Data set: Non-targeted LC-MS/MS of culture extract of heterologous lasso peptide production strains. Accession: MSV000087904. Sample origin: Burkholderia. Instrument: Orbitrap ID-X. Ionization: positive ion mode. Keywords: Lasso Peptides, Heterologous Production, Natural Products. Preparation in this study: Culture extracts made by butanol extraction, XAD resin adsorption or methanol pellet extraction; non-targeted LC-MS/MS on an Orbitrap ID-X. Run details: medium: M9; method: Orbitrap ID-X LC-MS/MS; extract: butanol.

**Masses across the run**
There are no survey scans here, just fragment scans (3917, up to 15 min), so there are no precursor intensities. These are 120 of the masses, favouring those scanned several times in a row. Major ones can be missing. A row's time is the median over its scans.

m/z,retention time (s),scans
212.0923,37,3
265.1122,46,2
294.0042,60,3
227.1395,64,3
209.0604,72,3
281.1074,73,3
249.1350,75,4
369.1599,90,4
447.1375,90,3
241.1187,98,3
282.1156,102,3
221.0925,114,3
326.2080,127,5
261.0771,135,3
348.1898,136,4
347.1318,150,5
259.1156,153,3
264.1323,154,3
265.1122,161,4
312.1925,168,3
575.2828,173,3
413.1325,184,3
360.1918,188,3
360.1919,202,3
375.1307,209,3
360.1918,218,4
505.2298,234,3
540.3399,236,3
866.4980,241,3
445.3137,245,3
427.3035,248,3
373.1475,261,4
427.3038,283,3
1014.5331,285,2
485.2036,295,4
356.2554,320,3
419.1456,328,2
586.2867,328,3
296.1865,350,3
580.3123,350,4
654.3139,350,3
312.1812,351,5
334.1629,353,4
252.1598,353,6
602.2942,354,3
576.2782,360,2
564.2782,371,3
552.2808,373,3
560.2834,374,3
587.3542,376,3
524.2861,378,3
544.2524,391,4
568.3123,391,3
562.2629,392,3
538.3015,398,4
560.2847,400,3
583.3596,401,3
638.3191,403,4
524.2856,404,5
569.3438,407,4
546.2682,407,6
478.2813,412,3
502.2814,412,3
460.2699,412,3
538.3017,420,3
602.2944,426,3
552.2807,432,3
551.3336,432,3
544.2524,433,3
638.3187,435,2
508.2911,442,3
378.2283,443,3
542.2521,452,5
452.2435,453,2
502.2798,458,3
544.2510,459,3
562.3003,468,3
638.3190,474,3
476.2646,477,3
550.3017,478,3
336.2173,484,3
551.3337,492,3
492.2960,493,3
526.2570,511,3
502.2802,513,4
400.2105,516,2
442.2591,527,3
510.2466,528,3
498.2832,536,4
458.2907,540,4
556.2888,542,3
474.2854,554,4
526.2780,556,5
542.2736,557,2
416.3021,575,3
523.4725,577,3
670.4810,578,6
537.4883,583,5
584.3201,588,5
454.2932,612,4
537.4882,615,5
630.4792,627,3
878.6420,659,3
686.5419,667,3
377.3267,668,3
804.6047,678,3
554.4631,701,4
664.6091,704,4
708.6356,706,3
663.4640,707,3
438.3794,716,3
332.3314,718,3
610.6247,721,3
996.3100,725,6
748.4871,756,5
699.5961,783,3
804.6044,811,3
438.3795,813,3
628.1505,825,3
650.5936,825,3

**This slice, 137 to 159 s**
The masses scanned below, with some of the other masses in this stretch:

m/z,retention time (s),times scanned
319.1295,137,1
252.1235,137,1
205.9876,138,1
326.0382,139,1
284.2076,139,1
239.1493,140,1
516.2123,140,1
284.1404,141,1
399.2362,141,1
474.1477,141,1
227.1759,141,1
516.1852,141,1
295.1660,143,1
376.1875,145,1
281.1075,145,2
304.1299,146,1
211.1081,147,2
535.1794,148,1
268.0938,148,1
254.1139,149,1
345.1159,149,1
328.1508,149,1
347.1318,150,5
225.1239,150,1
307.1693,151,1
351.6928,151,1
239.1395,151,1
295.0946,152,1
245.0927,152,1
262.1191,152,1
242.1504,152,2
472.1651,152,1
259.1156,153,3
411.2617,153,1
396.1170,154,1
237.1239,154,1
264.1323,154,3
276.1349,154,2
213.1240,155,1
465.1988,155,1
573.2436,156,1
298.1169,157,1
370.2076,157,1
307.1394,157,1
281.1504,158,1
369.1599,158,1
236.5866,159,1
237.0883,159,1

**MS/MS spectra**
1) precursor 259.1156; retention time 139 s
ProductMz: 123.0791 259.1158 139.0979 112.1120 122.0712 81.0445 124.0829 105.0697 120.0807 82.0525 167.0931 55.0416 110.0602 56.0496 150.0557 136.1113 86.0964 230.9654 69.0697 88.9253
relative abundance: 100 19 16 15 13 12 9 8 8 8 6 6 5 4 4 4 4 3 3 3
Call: By mass alone: 139.0979 C6H11N4+, 122.0712 C6H8N3+, 120.0807 C8H10N+, 112.1120 C7H14N+, 105.0697 C8H9+, 81.0445 C4H5N2+. Ranked ion formulas (unconfirmed): C8H15N6O4+, score 0.30. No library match.

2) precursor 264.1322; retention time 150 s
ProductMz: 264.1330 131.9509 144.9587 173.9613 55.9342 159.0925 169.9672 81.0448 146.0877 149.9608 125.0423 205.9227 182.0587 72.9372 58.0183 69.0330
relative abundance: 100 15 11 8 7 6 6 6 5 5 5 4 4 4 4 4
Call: Ion formula C11H19N3NaO3+; adduct and structure open. Another ion of the same compound would help confirm this.

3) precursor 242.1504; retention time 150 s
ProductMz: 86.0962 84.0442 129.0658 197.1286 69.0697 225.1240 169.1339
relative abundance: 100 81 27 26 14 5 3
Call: [M+H]+ of C11H19N3O3; a weak lead is CC(C)CC1NC(=O)C(CCC(N)=O)NC1=O or something close to it. Likely class: Carboxylic acids and derivatives.
Annotated peaks:
225.1240 C11H17N2O3+ (loss of NH3)
197.1286 C10H17N2O2+ (loss of CH3NO)
129.0658 C5H9N2O2+ (loss of C6H11NO)
86.0962 C5H12N+ (loss of C6H8N2O3)
84.0442 C4H6NO+ (loss of C7H14N2O2)
69.0697 C5H9+ (loss of C6H11N3O3)

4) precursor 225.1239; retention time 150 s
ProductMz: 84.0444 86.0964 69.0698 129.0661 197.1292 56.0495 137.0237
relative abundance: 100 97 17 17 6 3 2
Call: Elutes with scan 3, and the two masses fit one molecule, C11H19N3O3, as [M+H]+ there and [M+H-NH3]+ here. So this ion is probably C11H17N2O3+.
Candidates, with the chance of each:
Pyroglutamylleucine, CC(C)CC(NC(=O)C1CCC(=O)N1)C(=O)O as [M+H-H2O]+: 0.14
CC(C)CC1NC(=O)C(CCC(=O)O)NC1=O as [M+H-H2O]+: 0.13
CC(C)CC1NC(=O)C2CC(=O)CN2C1=O as [M+H]+ (in silico): 0.03
something else: 0.70
Annotated peaks:
197.1292 C10H17N2O2+ (loss of CO)
129.0661 C5H9N2O2+ (loss of C6H8O)
86.0964 C5H12N+ (loss of C6H5NO3)
84.0444 C4H6NO+ (loss of C7H11NO2)
69.0698 C5H9+ (loss of C6H8N2O3)

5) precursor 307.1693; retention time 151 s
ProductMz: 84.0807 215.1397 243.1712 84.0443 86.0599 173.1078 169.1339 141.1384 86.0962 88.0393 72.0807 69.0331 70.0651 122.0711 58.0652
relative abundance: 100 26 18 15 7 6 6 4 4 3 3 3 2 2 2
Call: Ranked ion formulas (unconfirmed): C13H27N2O4S+, score 0.75. Top candidate: [M+H]+ of C13H26N2O4S. Under C13H27N2O4S+: assigned product ions: 243.1712 C12H23N2O3+, 215.1397 C10H19N2O3+, 173.1078 C11H13N2+, 169.1339 C9H17N2O+, 141.1384 C8H17N2+, 86.0599 C4H8NO+, 84.0807 C5H10N+, 84.0443 C4H6NO+. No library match.

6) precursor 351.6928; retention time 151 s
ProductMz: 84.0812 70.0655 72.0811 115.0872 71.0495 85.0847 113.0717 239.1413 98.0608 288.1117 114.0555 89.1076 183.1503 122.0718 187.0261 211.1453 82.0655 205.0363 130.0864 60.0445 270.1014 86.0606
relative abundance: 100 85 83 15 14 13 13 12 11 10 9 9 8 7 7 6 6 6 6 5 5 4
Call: By mass alone: 130.0864 C6H12NO2+, 115.0872 C5H11N2O+, 114.0555 C5H8NO2+, 89.1076 C4H13N2+, 84.0812 C5H10N+, 82.0655 C5H8N+, 72.0811 C4H10N+, 71.0495 C4H7O+, 70.0655 C4H8N+, 60.0445 C2H6NO+. Possible markers: 84.0812 (lysine or pipecolate immonium), 70.0655 (proline immonium). No formula scored well. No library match.

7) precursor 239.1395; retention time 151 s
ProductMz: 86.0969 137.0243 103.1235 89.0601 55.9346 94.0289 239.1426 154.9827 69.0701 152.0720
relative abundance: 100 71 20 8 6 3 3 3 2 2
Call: C12H19N2O3+; most likely C12H18N2O3 as [M+H]+. No structure assigned. Likely class: Benzene and substituted derivatives.
Candidates for C12H18N2O3 [M+H]+, with the chance of each:
N-(5-aminopentyl)-2,4-dihydroxybenzamide, NCCCCCNC(=O)c1ccc(O)cc1O: 0.11
N-(5-aminopentyl)-2,5-dihydroxybenzamide, NCCCCCNC(=O)c1cc(O)ccc1O: 0.11
N-(5-aminopentyl)-2,3-dihydroxybenzamide, NCCCCCNC(=O)c1cccc(O)c1O (in silico): 0.03
something else: 0.75
Annotated peaks:
103.1235 C5H15N2+ (loss of C7H4O3)
86.0969 C5H12N+ (loss of C7H7NO3)

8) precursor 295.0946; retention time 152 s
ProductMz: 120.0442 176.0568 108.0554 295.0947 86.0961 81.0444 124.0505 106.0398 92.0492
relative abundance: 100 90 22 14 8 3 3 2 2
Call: Ion formula C14H11N6O2+; adduct and structure open. Likely class: Pteridines and derivatives.
Annotated peaks:
295.0947 C14H11N6O2+ precursor
176.0568 C7H6N5O+ (loss of C7H5NO)
120.0442 C7H6NO+ (loss of C7H5N5O)
108.0554 C5H6N3+ (loss of C9H5N3O2)

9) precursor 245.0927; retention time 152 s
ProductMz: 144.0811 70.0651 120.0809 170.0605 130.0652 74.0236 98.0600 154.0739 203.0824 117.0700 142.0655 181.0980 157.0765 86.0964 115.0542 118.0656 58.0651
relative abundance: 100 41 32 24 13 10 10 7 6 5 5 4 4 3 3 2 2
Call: Ion formula C13H13N2O3+; adduct and structure open.
Candidates for C13H12N2O3 [M+H]+, with the chance of each:
2-[2-(1H-indol-3-yl)-4-oxoazetidin-1-yl]acetic acid, O=C(O)CN1C(=O)CC1c1c[nH]c2ccccc12: 0.11
something else: 0.89
Annotated peaks:
203.0824 C11H11N2O2+ (loss of C2H2O)
170.0605 C11H8NO+ (loss of C2H5NO2)
144.0811 C10H10N+ (loss of C3H3NO3)
142.0655 C10H8N+ (loss of C3H5NO3)
130.0652 C9H8N+ (loss of C4H5NO3)
120.0809 C8H10N+ (loss of C5H3NO3)
117.0700 C9H9+ (loss of C4H4N2O3)
98.0600 C5H8NO+ (loss of C8H5NO2)
74.0236 C2H4NO2+ (loss of C11H9NO)
70.0651 C4H8N+ (loss of C9H5NO3)

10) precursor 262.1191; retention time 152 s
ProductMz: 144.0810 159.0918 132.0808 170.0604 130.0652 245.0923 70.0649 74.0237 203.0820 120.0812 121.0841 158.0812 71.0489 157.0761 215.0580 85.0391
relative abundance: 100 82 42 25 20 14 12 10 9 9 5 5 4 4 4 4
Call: [M+H]+ of Trp-gly (C13H15N3O3); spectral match. NC(Cc1c[nH]c2ccccc12)C(=O)NCC(=O)O. (Carboxylic acids and derivatives).
Annotated peaks:
245.0923 C13H13N2O3+ (loss of NH3)
203.0820 C11H11N2O2+ (loss of C2H5NO)
170.0604 C11H8NO+ (loss of C2H8N2O2)
159.0918 C10H11N2+ tryptophan immonium
158.0812 C7H12NO3+ (loss of C6H4N2)
157.0761 C10H9N2+ (loss of C3H7NO3)
144.0810 C10H10N+ (loss of C3H6N2O3)
132.0808 C9H10N+ from *Cc1c[nH]c2ccccc12
130.0652 C9H8N+ indolylmethyl (quinolinium)
85.0391 C3H5N2O+ (loss of C10H11NO2)
74.0237 C2H4NO2+ (loss of C11H12N2O)

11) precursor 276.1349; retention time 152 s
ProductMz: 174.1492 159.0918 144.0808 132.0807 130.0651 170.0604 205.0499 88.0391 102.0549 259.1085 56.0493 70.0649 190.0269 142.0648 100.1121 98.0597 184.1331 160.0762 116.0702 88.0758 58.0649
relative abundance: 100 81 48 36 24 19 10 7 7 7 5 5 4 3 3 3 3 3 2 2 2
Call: Ion formula C14H18N3O3+; adduct and structure open. Likely class: Carboxylic acids and derivatives.
Annotated peaks:
259.1085 C14H15N2O3+ (loss of NH3)
170.0604 C11H8NO+ (loss of C3H10N2O2)
159.0918 C10H11N2+ (loss of C4H7NO3)
144.0808 C10H10N+ (loss of C4H8N2O3)
132.0807 C9H10N+ (loss of C5H8N2O3)
130.0651 C9H8N+ (loss of C5H10N2O3)
102.0549 C4H8NO2+ (loss of C10H10N2O)
88.0391 C3H6NO2+ (loss of C11H12N2O)
70.0649 C4H8N+
56.0493 C3H6N+

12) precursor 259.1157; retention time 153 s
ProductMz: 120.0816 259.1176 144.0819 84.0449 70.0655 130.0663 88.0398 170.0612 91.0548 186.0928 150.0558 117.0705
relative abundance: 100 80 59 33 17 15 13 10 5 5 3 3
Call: By mass alone: 91.0548 C7H7+, 88.0398 C3H6NO2+, 84.0449 C4H6NO+, 70.0655 C4H8N+. Possible markers: 84.0449 (glutamate or glutamine fragment), 70.0655 (proline immonium). No formula scored well. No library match.

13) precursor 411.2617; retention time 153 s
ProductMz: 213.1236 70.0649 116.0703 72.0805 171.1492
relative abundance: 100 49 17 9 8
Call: [M+H]+ of C20H34N4O5; probably CC(C)C(N)C(=O)NC(C(=O)N1CCCC1C(=O)N1CCCC1C(=O)O)C(C)C or a near isomer. Likely class: Polypeptides.
Annotated peaks:
213.1236 C10H17N2O3+ (loss of C10H18N2O2)
171.1492 C9H19N2O+
116.0703 C5H10NO2+
72.0805 C4H10N+
70.0649 C4H8N+

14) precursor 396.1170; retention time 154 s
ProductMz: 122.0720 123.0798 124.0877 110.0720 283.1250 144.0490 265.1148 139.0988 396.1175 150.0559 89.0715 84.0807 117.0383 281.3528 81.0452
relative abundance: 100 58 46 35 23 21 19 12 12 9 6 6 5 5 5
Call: By mass alone: 89.0715 C3H9N2O+, 84.0807 C5H10N+, 81.0452 C4H5N2+. No formula scored well. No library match.

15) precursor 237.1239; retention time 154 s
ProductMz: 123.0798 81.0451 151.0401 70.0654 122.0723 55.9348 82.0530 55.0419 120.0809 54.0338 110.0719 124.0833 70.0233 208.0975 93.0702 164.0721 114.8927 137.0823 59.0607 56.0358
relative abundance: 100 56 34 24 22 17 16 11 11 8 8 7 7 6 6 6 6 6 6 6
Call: Ion formula probably C12H17N2O3+.
Candidates for C12H16N2O3 [M+H]+, with the chance of each:
Hexobarbital, CN1C(=O)NC(=O)C(C)(C2=CCCCC2)C1=O: 0.29
Cyclobarbital, CCC1(C2=CCCCC2)C(=O)NC(=O)NC1=O: 0.07
something else: 0.64
Annotated peaks:
208.0975 C11H14NO3+ (loss of CH3N)
123.0798 C8H11O+ (loss of C4H6N2O2)
122.0723 C8H10O+•
120.0809 C8H10N+ (loss of C4H7NO3)
93.0702 C7H9+ (loss of C5H8N2O3)
81.0451 C4H5N2+ (loss of C8H12O3)
70.0654 C4H8N+ (loss of C8H9NO3)
59.0607 C2H7N2+ (loss of C10H10O3)
54.0338 C3H4N+ (loss of C9H13NO3)

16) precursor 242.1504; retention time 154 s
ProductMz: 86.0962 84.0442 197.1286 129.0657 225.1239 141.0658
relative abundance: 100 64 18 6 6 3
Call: [M+H]+ of C11H19N3O3; a weak lead is CC(C)CC1NC(=O)C(CCC(N)=O)NC1=O or something close to it. Likely class: Carboxylic acids and derivatives.
Annotated peaks:
225.1239 C11H17N2O3+ (loss of NH3)
197.1286 C10H17N2O2+ (loss of CH3NO)
129.0657 C5H9N2O2+ (loss of C6H11NO)
86.0962 C5H12N+ (loss of C6H8N2O3)
84.0442 C4H6NO+ (loss of C7H14N2O2)

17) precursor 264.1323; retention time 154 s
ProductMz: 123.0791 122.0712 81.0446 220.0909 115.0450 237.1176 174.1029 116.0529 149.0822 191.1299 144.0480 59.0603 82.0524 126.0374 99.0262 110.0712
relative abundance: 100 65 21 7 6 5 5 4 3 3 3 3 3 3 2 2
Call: Comes out with scan 3, and the two masses fit one molecule, C11H19N3O3, as [M+H]+ there and [M+Na]+ here. [M+Na]+ of C11H19N3O3; a weak lead is CC(C)CC1NC(=O)C(CCC(N)=O)NC1=O or something close to it. Likely class: Carboxylic acids and derivatives. Another ion of the same compound would help confirm this.
Annotated peaks:
174.1029 C10H12N3+
123.0791 C6H9N3+•
122.0712 C6H8N3+ (loss of C5H11NaO3)
81.0446 C4H5N2+ (loss of C7H14NNaO3)

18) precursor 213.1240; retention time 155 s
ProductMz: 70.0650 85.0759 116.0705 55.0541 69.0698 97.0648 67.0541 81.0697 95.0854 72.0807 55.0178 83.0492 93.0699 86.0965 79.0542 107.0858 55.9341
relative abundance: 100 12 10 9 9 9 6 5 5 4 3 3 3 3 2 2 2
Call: [M+H]+ of C10H16N2O3; a weak lead is Pro-Pro, O=C(O)C1CCCN1C(=O)C1CCCN1 or something close to it. Likely class: Carboxylic acids and derivatives.
Annotated peaks:
116.0705 C5H10NO2+ (loss of C5H7NO)
97.0648 C6H9O+ (loss of C4H8N2O2)
95.0854 C7H11+ (loss of C3H6N2O3)
85.0759 C4H9N2+ (loss of C6H8O3)
81.0697 C6H9+ (loss of C4H8N2O3)
70.0650 C4H8N+ (loss of C6H9NO3)
69.0698 C5H9+ (loss of C5H8N2O3)
67.0541 C5H7+ (loss of C5H10N2O3)
55.0541 C4H7+ (loss of C6H10N2O3)

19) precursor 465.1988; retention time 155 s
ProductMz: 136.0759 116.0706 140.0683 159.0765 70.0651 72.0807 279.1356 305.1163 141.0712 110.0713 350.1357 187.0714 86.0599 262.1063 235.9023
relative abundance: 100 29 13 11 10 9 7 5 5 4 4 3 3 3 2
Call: C21H29N4O8+; most likely C21H28N4O8 as [M+H]+. No structure assigned.
Annotated peaks:
159.0765 C6H11N2O3+
140.0683 C5H8N4O+•
136.0759 C8H10NO+
116.0706 C5H10NO2+
110.0713 C5H8N3+
72.0807 C4H10N+
70.0651 C4H8N+

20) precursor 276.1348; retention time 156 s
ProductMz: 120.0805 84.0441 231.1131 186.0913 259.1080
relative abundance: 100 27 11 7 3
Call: [M+H]+ of C14H17N3O3; a weak lead is Cyclo(S-Phe-S-Gln), NC(=O)CCC1NC(=O)C(Cc2ccccc2)NC1=O or something close to it. Likely class: Carboxylic acids and derivatives.
Annotated peaks:
231.1131 C13H15N2O2+ (loss of CH3NO)
186.0913 C12H12NO+ (loss of C2H6N2O2)
120.0805 C8H10N+ (loss of C6H8N2O3)
84.0441 C4H6NO+ (loss of C10H12N2O2)

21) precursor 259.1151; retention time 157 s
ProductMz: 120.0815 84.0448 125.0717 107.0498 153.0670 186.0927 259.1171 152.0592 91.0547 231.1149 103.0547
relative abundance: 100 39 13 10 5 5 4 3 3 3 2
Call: By mass alone: 107.0498 C7H7O+, 84.0448 C4H6NO+. Possible markers: 84.0448 (glutamate or glutamine fragment). No formula scored well. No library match.

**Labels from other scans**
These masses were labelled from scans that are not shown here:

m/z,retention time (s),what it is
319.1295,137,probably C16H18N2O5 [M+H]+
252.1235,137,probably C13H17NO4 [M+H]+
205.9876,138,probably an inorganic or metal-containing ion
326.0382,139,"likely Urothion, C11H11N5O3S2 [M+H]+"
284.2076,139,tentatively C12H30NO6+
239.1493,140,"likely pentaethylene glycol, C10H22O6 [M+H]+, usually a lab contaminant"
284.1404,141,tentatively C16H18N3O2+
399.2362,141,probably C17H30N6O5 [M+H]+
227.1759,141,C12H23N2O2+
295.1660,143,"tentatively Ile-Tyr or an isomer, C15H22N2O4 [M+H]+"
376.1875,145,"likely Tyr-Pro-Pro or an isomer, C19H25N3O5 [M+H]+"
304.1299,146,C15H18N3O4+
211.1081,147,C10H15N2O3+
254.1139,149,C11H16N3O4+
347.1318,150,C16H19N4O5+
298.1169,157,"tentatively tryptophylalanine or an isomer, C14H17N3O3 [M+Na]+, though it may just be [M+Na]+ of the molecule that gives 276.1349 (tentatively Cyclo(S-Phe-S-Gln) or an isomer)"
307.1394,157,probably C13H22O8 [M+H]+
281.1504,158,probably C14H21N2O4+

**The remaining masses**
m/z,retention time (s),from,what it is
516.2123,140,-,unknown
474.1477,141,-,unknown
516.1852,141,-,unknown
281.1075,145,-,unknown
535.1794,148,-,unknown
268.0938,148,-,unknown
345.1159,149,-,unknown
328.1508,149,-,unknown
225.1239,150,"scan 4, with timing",probably [M+H-NH3]+ of the molecule that gives 242.1504 (tentatively CC(C)CC1NC(=O)C(CCC(N)=O)NC1=O or an isomer)
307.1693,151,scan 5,unknown
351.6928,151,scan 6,unknown
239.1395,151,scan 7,probably C12H18N2O3 [M+H]+
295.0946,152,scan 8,C14H11N6O2+
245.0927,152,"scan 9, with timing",probably [M+H-NH3]+ of the molecule that gives 262.1191 (putatively Trp-gly)
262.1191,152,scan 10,"putatively Trp-gly, C13H15N3O3 [M+H]+"
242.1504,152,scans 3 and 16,"tentatively CC(C)CC1NC(=O)C(CCC(N)=O)NC1=O or an isomer, C11H19N3O3 [M+H]+"
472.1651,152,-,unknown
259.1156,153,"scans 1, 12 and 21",unknown
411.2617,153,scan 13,"likely CC(C)C(N)C(=O)NC(C(=O)N1CCCC1C(=O)N1CCCC1C(=O)O)C(C)C or an isomer, C20H34N4O5 [M+H]+"
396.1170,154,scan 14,unknown
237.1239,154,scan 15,tentatively C12H17N2O3+
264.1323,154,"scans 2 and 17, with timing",probably [M+Na]+ of the molecule that gives 242.1504 (tentatively CC(C)CC1NC(=O)C(CCC(N)=O)NC1=O or an isomer)
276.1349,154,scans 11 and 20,"tentatively Cyclo(S-Phe-S-Gln) or an isomer, C14H17N3O3 [M+H]+"
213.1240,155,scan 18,"tentatively Pro-Pro or an isomer, C10H16N2O3 [M+H]+"
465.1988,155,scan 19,probably C21H28N4O8 [M+H]+
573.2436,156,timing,probably [2M+Na]+ of the molecule that gives 276.1349 (tentatively Cyclo(S-Phe-S-Gln) or an isomer)
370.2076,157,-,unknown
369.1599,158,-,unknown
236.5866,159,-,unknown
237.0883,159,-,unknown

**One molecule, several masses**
- At 152 s, 2 masses probably come from one molecule, putatively Trp-gly (C13H15N3O3): 262.1191 [M+H]+ and 245.0927 [M+H-NH3]+.
- At 152 s, 3 masses probably come from one molecule, tentatively CC(C)CC1NC(=O)C(CCC(N)=O)NC1=O or an isomer (C11H19N3O3): 242.1504 [M+H]+, 264.1323 [M+Na]+ and 225.1239 [M+H-NH3]+.
- At 154 s, 2 masses probably come from one molecule, tentatively Cyclo(S-Phe-S-Gln) or an isomer (C14H17N3O3): 276.1349 [M+H]+ and 573.2436 [2M+Na]+.